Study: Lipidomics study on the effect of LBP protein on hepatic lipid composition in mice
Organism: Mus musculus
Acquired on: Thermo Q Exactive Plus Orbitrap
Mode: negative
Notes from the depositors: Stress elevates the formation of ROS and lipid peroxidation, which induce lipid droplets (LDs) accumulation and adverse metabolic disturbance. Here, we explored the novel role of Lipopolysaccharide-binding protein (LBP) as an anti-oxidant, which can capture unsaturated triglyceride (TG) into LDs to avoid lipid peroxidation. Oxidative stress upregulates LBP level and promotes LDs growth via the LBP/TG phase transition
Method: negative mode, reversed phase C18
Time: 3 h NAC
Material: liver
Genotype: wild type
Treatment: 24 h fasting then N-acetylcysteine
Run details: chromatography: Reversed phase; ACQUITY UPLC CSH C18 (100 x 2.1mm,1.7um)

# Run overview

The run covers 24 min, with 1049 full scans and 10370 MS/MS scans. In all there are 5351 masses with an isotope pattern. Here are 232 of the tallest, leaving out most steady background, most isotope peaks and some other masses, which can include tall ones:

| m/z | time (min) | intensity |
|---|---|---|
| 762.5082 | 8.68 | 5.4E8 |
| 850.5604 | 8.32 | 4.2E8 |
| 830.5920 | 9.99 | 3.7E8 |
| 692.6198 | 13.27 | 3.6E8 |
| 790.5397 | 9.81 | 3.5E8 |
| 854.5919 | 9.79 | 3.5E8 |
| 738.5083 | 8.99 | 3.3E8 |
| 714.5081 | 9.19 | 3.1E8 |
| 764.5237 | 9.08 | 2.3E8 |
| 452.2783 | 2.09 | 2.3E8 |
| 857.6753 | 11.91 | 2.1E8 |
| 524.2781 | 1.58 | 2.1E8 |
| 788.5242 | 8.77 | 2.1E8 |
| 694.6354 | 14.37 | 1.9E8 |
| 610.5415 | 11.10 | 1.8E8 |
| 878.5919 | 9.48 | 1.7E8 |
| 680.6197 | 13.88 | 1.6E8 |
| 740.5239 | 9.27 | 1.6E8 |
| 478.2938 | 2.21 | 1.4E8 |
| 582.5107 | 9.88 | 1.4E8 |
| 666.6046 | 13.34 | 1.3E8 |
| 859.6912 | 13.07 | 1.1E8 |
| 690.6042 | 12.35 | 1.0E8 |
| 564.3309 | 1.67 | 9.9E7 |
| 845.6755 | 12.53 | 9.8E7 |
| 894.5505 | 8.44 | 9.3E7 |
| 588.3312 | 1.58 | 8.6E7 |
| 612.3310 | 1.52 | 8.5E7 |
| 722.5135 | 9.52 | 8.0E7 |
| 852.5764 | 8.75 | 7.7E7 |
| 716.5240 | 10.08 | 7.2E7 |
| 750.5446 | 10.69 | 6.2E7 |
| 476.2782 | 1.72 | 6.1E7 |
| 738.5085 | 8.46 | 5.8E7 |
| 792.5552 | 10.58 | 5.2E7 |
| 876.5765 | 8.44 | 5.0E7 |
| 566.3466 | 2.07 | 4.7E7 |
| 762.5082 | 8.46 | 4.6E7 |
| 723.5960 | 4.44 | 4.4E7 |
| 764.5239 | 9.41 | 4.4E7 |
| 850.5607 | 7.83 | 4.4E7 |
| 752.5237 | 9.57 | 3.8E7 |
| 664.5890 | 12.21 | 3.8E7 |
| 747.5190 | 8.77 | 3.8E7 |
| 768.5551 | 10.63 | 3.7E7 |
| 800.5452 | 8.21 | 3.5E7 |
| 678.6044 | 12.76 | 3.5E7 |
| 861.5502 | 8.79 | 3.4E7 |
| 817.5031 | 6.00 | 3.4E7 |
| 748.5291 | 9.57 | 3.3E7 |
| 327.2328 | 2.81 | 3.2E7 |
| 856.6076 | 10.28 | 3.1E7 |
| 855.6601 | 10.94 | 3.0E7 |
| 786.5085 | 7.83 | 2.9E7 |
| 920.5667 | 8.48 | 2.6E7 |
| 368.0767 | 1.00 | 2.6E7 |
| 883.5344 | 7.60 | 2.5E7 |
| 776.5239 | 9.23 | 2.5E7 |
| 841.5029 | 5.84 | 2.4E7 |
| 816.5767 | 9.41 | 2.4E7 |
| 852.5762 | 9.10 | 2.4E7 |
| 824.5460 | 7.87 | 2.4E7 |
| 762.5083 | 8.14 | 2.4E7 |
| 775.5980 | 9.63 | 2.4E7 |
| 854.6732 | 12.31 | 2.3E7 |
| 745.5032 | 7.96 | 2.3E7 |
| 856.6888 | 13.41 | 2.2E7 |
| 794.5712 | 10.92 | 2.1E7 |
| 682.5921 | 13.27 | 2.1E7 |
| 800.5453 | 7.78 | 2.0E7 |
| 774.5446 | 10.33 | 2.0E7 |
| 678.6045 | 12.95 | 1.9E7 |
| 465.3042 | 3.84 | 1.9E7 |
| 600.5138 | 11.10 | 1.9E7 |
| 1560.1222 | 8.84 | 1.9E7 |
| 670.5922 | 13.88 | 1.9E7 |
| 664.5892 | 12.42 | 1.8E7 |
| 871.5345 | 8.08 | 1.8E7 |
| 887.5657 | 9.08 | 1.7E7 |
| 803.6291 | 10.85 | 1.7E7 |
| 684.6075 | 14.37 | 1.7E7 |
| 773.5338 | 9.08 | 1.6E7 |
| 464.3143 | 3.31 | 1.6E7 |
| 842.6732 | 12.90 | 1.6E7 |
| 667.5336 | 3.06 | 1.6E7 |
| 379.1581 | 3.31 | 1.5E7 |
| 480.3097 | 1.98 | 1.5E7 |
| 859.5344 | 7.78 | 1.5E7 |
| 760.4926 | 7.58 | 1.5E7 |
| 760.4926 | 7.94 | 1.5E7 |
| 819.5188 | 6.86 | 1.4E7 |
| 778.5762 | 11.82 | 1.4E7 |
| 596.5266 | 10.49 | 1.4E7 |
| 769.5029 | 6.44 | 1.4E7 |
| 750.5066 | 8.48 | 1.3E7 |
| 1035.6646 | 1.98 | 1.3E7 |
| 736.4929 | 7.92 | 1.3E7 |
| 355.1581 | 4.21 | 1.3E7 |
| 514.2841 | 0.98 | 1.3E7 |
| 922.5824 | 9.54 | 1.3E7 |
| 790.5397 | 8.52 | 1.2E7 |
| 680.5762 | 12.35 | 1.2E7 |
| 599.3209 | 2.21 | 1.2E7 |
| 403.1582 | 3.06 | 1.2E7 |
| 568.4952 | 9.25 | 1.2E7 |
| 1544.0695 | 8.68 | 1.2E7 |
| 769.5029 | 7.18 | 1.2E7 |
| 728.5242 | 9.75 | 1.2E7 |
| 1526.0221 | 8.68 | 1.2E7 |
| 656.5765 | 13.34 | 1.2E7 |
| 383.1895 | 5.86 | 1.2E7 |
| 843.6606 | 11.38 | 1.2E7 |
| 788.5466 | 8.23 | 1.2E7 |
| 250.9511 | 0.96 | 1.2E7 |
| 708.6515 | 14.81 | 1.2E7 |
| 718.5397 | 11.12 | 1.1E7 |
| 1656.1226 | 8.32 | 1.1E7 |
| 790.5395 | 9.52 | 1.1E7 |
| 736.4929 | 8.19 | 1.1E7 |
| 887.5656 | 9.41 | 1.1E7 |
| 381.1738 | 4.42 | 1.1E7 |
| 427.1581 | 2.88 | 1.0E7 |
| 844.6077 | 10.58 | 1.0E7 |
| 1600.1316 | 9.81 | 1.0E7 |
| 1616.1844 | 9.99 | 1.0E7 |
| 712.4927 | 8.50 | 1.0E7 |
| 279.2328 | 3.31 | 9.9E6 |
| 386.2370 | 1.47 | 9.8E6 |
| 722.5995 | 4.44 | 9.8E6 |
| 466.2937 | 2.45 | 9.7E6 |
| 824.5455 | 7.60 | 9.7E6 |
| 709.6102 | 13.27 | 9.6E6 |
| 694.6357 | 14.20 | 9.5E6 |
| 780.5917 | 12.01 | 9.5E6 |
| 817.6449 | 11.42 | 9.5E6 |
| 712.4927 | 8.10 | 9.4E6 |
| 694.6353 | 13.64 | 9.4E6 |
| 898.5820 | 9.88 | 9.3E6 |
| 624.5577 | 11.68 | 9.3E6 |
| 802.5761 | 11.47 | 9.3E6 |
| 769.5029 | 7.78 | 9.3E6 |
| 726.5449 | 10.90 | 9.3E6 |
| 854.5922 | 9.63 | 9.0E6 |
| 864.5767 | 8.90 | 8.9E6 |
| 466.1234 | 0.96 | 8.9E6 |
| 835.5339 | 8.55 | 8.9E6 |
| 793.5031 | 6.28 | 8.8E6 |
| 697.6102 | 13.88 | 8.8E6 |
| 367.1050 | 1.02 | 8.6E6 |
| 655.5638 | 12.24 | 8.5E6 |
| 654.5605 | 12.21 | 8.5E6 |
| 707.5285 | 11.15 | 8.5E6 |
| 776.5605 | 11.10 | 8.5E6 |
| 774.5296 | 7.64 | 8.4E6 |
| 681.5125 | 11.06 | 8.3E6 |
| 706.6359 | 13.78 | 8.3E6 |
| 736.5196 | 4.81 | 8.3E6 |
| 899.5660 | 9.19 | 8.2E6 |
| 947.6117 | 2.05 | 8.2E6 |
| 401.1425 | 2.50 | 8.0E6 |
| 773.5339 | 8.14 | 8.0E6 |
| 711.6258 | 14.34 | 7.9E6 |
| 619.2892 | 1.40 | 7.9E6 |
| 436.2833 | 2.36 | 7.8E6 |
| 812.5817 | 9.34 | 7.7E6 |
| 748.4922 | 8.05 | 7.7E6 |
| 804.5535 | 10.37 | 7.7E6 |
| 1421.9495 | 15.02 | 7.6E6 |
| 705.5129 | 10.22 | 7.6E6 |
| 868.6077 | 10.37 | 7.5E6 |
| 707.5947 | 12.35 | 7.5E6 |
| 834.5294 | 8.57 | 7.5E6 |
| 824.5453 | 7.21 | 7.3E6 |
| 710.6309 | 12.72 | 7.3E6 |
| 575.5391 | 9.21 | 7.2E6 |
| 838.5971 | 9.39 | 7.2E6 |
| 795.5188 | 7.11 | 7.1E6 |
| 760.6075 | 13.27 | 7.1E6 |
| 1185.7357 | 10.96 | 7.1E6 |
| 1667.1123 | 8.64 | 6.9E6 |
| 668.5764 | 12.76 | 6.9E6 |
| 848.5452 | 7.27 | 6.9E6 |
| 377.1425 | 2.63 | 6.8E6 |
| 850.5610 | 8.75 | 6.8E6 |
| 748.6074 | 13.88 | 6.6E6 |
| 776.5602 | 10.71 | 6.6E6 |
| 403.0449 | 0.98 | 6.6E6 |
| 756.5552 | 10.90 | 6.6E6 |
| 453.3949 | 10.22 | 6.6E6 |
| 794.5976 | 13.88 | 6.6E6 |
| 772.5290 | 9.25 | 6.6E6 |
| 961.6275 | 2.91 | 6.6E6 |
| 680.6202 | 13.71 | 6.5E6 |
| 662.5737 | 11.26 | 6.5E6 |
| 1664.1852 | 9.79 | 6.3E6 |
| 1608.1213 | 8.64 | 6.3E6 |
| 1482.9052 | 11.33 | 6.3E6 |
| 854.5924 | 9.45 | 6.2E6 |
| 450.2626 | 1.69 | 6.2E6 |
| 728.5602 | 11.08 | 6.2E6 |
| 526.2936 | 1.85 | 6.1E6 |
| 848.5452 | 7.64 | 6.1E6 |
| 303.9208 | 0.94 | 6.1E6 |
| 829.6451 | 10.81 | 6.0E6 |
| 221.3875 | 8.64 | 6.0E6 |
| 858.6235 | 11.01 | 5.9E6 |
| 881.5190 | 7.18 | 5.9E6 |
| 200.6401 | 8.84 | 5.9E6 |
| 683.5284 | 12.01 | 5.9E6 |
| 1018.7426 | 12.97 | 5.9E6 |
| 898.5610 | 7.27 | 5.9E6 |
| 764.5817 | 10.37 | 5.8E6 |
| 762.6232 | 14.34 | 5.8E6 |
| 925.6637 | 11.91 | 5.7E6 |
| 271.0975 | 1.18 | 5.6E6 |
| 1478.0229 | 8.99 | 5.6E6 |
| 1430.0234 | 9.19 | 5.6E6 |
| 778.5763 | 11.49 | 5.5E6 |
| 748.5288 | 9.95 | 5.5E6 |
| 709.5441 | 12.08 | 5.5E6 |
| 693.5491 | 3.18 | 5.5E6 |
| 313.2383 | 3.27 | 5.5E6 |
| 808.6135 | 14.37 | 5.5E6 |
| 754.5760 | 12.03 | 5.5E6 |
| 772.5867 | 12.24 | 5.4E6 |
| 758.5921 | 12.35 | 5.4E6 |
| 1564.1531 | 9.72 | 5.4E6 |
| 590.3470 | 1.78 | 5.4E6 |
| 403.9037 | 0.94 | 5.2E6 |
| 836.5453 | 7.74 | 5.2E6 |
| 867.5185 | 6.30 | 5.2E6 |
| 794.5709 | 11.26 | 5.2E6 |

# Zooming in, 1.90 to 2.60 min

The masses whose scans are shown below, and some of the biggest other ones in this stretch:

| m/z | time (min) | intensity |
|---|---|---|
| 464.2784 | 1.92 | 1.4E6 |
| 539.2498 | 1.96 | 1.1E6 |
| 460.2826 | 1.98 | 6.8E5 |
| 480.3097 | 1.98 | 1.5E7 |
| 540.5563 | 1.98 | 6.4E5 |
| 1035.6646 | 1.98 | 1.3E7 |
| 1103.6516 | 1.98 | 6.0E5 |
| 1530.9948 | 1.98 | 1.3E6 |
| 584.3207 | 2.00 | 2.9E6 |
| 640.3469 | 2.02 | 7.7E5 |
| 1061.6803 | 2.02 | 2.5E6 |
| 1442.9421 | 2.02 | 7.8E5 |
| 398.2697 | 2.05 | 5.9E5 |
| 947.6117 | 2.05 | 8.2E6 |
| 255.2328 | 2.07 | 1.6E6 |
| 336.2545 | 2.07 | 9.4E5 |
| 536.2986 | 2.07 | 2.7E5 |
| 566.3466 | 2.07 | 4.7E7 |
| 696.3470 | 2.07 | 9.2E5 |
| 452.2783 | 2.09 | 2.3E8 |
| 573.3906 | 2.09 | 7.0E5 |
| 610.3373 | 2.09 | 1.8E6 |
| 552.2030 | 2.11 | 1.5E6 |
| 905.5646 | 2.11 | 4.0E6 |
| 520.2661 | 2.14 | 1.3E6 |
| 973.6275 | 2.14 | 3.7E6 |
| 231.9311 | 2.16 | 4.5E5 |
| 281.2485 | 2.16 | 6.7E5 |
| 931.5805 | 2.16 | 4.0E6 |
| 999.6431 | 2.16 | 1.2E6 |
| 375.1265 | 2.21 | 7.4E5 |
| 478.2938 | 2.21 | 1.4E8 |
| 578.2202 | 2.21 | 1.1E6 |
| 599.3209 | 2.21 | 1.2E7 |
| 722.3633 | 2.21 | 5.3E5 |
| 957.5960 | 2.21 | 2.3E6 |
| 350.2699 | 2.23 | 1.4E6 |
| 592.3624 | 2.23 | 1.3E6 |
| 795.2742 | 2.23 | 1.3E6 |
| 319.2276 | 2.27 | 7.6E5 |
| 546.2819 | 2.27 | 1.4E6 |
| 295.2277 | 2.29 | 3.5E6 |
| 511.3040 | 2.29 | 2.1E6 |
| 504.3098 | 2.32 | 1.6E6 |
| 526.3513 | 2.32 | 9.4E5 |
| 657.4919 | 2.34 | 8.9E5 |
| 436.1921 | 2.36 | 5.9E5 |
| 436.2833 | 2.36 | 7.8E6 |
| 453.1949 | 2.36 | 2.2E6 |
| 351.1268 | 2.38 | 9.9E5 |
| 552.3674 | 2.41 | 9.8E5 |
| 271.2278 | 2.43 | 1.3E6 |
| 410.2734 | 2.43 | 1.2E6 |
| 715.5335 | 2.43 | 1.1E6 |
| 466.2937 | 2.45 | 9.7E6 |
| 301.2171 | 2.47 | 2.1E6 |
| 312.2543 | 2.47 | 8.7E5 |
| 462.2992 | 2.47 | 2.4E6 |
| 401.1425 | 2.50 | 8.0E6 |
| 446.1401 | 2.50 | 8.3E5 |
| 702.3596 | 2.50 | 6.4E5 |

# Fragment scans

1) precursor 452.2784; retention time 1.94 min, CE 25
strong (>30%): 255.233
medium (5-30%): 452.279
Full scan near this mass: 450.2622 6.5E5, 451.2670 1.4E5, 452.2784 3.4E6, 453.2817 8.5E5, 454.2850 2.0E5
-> A weak lead: LPE 16:0, C21H44NO7P, [M-H]-.
Peak formulas, by exact mass:
  255.233 C16H31O2-
  452.279 precursor

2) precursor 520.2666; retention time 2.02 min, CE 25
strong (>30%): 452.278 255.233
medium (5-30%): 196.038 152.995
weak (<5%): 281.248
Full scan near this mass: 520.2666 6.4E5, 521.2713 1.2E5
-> Appears at about the same time as scan 1, and together they fit one molecule, C21H44NO7P, as [M-H]- there and [M-H+HCOONa]- here. A weak lead: LPE 16:0, C21H44NO7P, [M-H+HCOONa]-. Another ion of the same compound would help confirm this.
Peak formulas, by exact mass:
  255.233 C16H31O2-
  281.248 C18H33O2-
  452.278 C21H43NO7P- (CHNaO2 lost)

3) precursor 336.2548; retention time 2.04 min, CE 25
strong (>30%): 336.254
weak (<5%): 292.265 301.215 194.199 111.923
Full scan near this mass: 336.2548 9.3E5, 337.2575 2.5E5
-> Best ion formula, uncertain: C20H34NO3-.

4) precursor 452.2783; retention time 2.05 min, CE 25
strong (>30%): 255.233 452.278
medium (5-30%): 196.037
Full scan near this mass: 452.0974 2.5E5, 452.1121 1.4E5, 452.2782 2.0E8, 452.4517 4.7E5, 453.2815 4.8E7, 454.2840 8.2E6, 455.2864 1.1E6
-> Probably LPE 16:0, C21H44NO7P, as [M-H]-.
Peak formulas, by exact mass:
  196.037 C5H11NO5P-
  255.233 C16H31O2-
  452.278 precursor

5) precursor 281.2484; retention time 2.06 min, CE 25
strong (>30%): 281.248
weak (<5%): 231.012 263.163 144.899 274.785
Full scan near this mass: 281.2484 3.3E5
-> Best ion formula, uncertain: C18H33O2-. May be an in-source fragment.

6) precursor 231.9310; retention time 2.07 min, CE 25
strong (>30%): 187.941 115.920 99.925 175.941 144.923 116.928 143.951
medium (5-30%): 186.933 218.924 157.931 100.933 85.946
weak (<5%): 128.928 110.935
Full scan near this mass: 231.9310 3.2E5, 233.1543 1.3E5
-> Likely inorganic or metal-containing ion.

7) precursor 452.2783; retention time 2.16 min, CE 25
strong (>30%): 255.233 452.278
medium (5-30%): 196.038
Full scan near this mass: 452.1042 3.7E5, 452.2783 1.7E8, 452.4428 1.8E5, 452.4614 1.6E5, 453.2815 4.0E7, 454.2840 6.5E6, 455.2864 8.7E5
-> Probably LPE 16:0, C21H44NO7P, as [M-H]-.
Peak formulas, by exact mass:
  196.038 C5H11NO5P-
  255.233 C16H31O2-
  452.278 precursor

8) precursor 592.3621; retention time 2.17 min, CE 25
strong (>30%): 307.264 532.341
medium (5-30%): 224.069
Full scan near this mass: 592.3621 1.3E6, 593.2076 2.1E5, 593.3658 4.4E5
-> lysophosphatidylcholine; LPC 20:2; C28H54NO7P; [M+HCOO]-.
Peak formulas, by exact mass:
  224.069 C7H15NO5P-
  307.264 C20H35O2-
  532.341 C27H51NO7P- (C2H4O2 lost)

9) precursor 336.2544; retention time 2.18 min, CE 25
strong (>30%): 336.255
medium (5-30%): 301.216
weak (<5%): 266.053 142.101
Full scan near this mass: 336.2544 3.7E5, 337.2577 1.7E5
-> Best ion formula, uncertain: C20H34NO3-.

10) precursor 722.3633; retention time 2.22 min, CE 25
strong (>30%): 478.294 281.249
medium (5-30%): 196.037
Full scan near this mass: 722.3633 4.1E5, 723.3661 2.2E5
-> Formula: undetermined. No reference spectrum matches.

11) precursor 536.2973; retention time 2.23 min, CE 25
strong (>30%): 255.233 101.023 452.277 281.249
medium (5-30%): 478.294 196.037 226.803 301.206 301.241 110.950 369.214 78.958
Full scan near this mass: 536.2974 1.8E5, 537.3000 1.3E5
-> Formula: undetermined. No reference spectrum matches.

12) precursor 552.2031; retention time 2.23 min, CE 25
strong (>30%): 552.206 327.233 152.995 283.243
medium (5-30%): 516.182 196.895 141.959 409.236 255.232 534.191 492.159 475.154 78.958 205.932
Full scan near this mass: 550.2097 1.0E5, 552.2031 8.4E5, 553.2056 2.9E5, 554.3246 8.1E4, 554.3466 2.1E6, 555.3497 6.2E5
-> Precursor loses H2O to 534.191, 2 H2O to 516.182. Formula: undetermined. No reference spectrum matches.

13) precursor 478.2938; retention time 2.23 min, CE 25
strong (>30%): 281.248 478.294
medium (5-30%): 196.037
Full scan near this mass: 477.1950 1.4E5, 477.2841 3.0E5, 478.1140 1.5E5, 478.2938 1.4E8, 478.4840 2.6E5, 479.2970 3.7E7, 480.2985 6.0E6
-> The ion is C23H45NO7P-. Likely class: Glycerophospholipids. May be an in-source fragment.
Peak formulas, by exact mass:
  196.037 C5H11NO5P-
  281.248 C18H33O2-
  478.294 precursor

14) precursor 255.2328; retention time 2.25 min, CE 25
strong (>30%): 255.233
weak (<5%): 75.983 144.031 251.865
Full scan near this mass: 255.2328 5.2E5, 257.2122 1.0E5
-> Appears at about the same time as scan 4, whose fragments include this mass, so it may be a piece formed before the scan. From this scan alone: Best ion formula, uncertain: C16H31O2-. May be an in-source fragment.

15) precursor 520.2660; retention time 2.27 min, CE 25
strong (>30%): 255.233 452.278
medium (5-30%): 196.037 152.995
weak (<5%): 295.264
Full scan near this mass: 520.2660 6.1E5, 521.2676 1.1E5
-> This mass peaks at the same time as that of scan 4, and together they fit one molecule, C21H44NO7P, as [M-H]- there and [M-H+HCOONa]- here. A weak lead: LPE 16:0, C21H44NO7P, [M-H+HCOONa]-. Another ion of the same compound would help confirm this.
Peak formulas, by exact mass:
  255.233 C16H31O2-
  295.264 C19H35O2-
  452.278 C21H43NO7P- (CHNaO2 lost)

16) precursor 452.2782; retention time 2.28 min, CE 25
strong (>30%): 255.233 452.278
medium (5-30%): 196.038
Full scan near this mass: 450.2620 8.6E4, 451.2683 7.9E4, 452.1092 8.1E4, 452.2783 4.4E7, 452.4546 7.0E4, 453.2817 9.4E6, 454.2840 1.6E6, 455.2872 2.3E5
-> Probably LPE 16:0, C21H44NO7P, as [M-H]-.
Peak formulas, by exact mass:
  196.038 C5H11NO5P-
  255.233 C16H31O2-
  452.278 precursor

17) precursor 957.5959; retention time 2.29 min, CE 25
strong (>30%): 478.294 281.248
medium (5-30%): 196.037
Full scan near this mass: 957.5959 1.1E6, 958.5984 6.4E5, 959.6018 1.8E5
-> Best ion formula, uncertain: C46H91N2O14P2-. Likely class: Glycerophospholipids.
Peak formulas, by exact mass:
  196.037 C5H11NO5P-
  281.248 C18H33O2-
  478.294 C23H45NO7P-

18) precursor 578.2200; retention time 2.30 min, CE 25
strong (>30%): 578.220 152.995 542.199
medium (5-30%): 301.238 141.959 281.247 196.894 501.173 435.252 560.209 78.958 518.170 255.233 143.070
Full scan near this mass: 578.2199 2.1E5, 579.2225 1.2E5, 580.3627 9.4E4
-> Precursor loses H2O to 560.209, 2 H2O to 542.199. Formula: undetermined. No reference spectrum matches.

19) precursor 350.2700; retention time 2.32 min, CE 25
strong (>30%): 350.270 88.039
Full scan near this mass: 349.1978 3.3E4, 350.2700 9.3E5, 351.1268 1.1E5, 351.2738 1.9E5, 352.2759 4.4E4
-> Best ion formula, uncertain: C21H36NO3-. Another ion of the same compound would help confirm this.

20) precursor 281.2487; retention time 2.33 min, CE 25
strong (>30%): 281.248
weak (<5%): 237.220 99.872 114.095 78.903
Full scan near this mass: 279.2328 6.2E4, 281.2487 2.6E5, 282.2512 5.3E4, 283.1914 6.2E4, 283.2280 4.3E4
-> Elutes with scan 13, whose fragments include this mass, so it may be a piece formed before the scan. Going by this scan only: Best ion formula, uncertain: C18H33O2-. May be an in-source fragment.

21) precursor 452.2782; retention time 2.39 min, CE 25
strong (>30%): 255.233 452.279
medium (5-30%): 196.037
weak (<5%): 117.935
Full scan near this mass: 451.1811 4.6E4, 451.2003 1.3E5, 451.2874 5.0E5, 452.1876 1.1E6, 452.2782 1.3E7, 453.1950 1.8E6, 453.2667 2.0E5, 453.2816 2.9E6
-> [M-H]- of LPE 16:0, C21H44NO7P (rule-based lipid annotation).
Peak formulas, by exact mass:
  196.037 C5H11NO5P-
  255.233 C16H31O2-
  452.279 precursor

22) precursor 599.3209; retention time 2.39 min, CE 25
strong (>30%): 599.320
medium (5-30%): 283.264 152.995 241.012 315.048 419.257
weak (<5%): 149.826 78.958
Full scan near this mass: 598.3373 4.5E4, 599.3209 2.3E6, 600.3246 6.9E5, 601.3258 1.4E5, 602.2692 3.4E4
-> Fragments are those of a lysophosphatidylinositol. Mass fits LPI 18:0, C27H53O12P, as [M-H]-.
Peak formulas, by exact mass:
  152.995 C3H6O5P-
  241.012 C6H10O8P-
  283.264 C18H35O2-
  315.048 C9H16O10P-
  419.257 C21H40O6P-
  599.320 precursor

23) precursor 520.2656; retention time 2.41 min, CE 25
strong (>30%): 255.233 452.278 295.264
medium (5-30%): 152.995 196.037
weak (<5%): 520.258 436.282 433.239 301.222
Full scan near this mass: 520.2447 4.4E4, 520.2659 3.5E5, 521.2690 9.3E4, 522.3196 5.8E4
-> This mass peaks at the same time as that of scan 4, and together they fit one molecule, C21H44NO7P, as [M-H]- there and [M-H+HCOONa]- here. A weak lead: LPE 16:0, C21H44NO7P, [M-H+HCOONa]-. Another ion of the same compound would help confirm this.
Peak formulas, by exact mass:
  255.233 C16H31O2-
  295.264 C19H35O2-
  436.282 C21H43NO6P- (CHNaO3 lost)
  452.278 C21H43NO7P- (CHNaO2 lost)

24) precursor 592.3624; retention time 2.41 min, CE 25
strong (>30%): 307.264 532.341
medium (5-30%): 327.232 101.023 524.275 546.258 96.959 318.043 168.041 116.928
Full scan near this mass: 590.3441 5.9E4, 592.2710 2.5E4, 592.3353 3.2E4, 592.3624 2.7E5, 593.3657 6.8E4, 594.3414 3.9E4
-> Level 3: LPC 20:2 | C28H54NO7P | [M+HCOO]-. Double-bond position and branching are not determined.
Peak formulas, by exact mass:
  307.264 C20H35O2-
  532.341 C27H51NO7P- (C2H4O2 lost)

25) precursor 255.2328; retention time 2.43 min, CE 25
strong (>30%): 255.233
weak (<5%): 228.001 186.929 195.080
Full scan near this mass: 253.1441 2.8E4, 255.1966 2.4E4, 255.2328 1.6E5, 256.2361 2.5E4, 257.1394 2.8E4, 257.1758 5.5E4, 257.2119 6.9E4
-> This mass peaks at the same time as that of scan 4, which has this ion among its fragments, so it may be a piece formed before the scan. Without that clue: Best ion formula, uncertain: C16H31O2-.

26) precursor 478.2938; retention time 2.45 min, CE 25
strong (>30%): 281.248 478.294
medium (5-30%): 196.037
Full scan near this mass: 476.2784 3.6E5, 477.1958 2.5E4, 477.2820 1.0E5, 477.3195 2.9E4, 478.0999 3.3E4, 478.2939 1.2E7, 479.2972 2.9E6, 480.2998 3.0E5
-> The ion is C23H45NO7P-. Likely class: Glycerophospholipids. May be an in-source fragment.
Peak formulas, by exact mass:
  196.037 C5H11NO5P-
  281.248 C18H33O2-
  478.294 precursor

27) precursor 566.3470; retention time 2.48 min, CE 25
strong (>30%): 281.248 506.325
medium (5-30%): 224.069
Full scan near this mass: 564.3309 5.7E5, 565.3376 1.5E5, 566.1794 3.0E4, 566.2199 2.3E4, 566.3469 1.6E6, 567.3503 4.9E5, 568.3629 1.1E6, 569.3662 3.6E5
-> Fragments are those of a lysophosphatidylcholine. Mass fits LPC 18:1, C26H52NO7P, as [M+HCOO]-.
Peak formulas, by exact mass:
  224.069 C7H15NO5P-
  281.248 C18H33O2-
  506.325 C25H49NO7P- (C2H4O2 lost)

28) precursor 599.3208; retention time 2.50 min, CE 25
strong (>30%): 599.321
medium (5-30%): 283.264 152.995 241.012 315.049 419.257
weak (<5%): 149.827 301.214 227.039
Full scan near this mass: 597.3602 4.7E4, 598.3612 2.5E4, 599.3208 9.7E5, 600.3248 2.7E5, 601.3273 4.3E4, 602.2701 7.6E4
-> lysophosphatidylinositol; LPI 18:0; C27H53O12P; [M-H]-. Branching and the place of the chain on the backbone are not determined.
Peak formulas, by exact mass:
  152.995 C3H6O5P-
  241.012 C6H10O8P-
  283.264 C18H35O2-
  315.049 C9H16O10P-
  419.257 C21H40O6P-
  599.321 precursor

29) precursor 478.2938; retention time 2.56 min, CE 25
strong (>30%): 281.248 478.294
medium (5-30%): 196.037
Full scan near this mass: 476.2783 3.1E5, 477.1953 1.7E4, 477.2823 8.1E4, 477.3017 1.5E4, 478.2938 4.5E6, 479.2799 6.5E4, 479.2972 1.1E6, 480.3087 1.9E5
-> The ion is C23H45NO7P-. Likely class: Glycerophospholipids. May be an in-source fragment.
Peak formulas, by exact mass:
  196.037 C5H11NO5P-
  281.248 C18H33O2-
  478.294 precursor

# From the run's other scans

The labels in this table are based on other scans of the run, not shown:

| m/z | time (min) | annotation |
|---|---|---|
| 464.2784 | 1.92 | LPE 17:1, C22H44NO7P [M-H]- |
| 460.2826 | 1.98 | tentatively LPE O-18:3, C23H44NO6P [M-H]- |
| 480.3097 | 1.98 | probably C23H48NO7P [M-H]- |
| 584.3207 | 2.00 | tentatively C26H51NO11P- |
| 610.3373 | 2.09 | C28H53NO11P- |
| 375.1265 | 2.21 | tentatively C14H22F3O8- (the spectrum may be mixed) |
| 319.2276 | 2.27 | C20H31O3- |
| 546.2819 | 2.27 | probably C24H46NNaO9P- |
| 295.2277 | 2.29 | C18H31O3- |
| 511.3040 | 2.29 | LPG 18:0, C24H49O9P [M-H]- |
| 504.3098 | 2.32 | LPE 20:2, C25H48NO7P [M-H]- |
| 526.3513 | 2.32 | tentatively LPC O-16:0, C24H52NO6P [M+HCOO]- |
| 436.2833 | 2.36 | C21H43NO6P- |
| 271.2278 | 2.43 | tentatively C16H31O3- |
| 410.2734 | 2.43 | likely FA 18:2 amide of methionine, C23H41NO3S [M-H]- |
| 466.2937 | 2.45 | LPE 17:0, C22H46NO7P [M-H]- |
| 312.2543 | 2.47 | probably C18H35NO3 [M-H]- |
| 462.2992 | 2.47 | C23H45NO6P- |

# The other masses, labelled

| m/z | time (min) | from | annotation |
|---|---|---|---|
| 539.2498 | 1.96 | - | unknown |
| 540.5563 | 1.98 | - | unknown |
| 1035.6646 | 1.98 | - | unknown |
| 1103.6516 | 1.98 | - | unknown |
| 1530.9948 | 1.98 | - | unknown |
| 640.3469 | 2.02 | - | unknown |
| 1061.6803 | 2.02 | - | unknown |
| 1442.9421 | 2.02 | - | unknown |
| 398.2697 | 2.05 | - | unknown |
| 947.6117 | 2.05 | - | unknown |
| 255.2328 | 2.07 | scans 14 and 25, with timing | C16H31O2-, probably an in-source fragment of the molecule that gives 452.2783 (likely LPE 16:0) |
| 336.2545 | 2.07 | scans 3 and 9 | tentatively C20H34NO3- |
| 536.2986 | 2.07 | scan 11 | unknown |
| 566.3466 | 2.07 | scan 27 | LPC 18:1, C26H52NO7P [M+HCOO]- |
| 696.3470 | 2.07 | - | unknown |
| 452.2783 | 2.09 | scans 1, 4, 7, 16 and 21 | likely LPE 16:0, C21H44NO7P [M-H]- |
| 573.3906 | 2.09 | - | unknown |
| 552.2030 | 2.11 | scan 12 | unknown |
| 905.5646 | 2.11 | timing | probably [2M-H]- of the molecule that gives 452.2783 (likely LPE 16:0) |
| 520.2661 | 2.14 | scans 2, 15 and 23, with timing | probably [M-H+HCOONa]- of the molecule that gives 452.2783 (likely LPE 16:0) |
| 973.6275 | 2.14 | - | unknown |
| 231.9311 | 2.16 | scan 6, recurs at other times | probably an inorganic or metal-containing ion (perhaps background, or a peak's tail) |
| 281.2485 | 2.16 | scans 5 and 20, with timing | C18H33O2-, probably an in-source fragment of the molecule that gives 957.5960 (tentatively C46H91N2O14P2-) |
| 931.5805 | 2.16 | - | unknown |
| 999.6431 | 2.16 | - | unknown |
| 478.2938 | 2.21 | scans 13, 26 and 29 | C23H45NO7P- |
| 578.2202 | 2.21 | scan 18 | unknown |
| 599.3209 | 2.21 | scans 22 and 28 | LPI 18:0, C27H53O12P [M-H]- |
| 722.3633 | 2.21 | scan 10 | unknown |
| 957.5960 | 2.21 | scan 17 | tentatively C46H91N2O14P2- |
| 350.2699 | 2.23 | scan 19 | tentatively C21H36NO3- |
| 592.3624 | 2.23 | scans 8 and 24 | LPC 20:2, C28H54NO7P [M+HCOO]- |
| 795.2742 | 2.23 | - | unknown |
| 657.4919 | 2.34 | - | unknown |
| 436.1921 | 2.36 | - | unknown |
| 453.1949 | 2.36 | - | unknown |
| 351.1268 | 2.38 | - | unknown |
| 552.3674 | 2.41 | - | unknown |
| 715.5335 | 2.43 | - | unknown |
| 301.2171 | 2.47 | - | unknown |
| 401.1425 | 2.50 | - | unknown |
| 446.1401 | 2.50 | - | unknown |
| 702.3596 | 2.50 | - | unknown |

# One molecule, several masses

- At 2.09 min, 4 masses probably come from one molecule, likely LPE 16:0 (C21H44NO7P): 452.2783 [M-H]-, 520.2661 [M-H+HCOONa]-, 905.5646 [2M-H]- and 255.2328 fragment.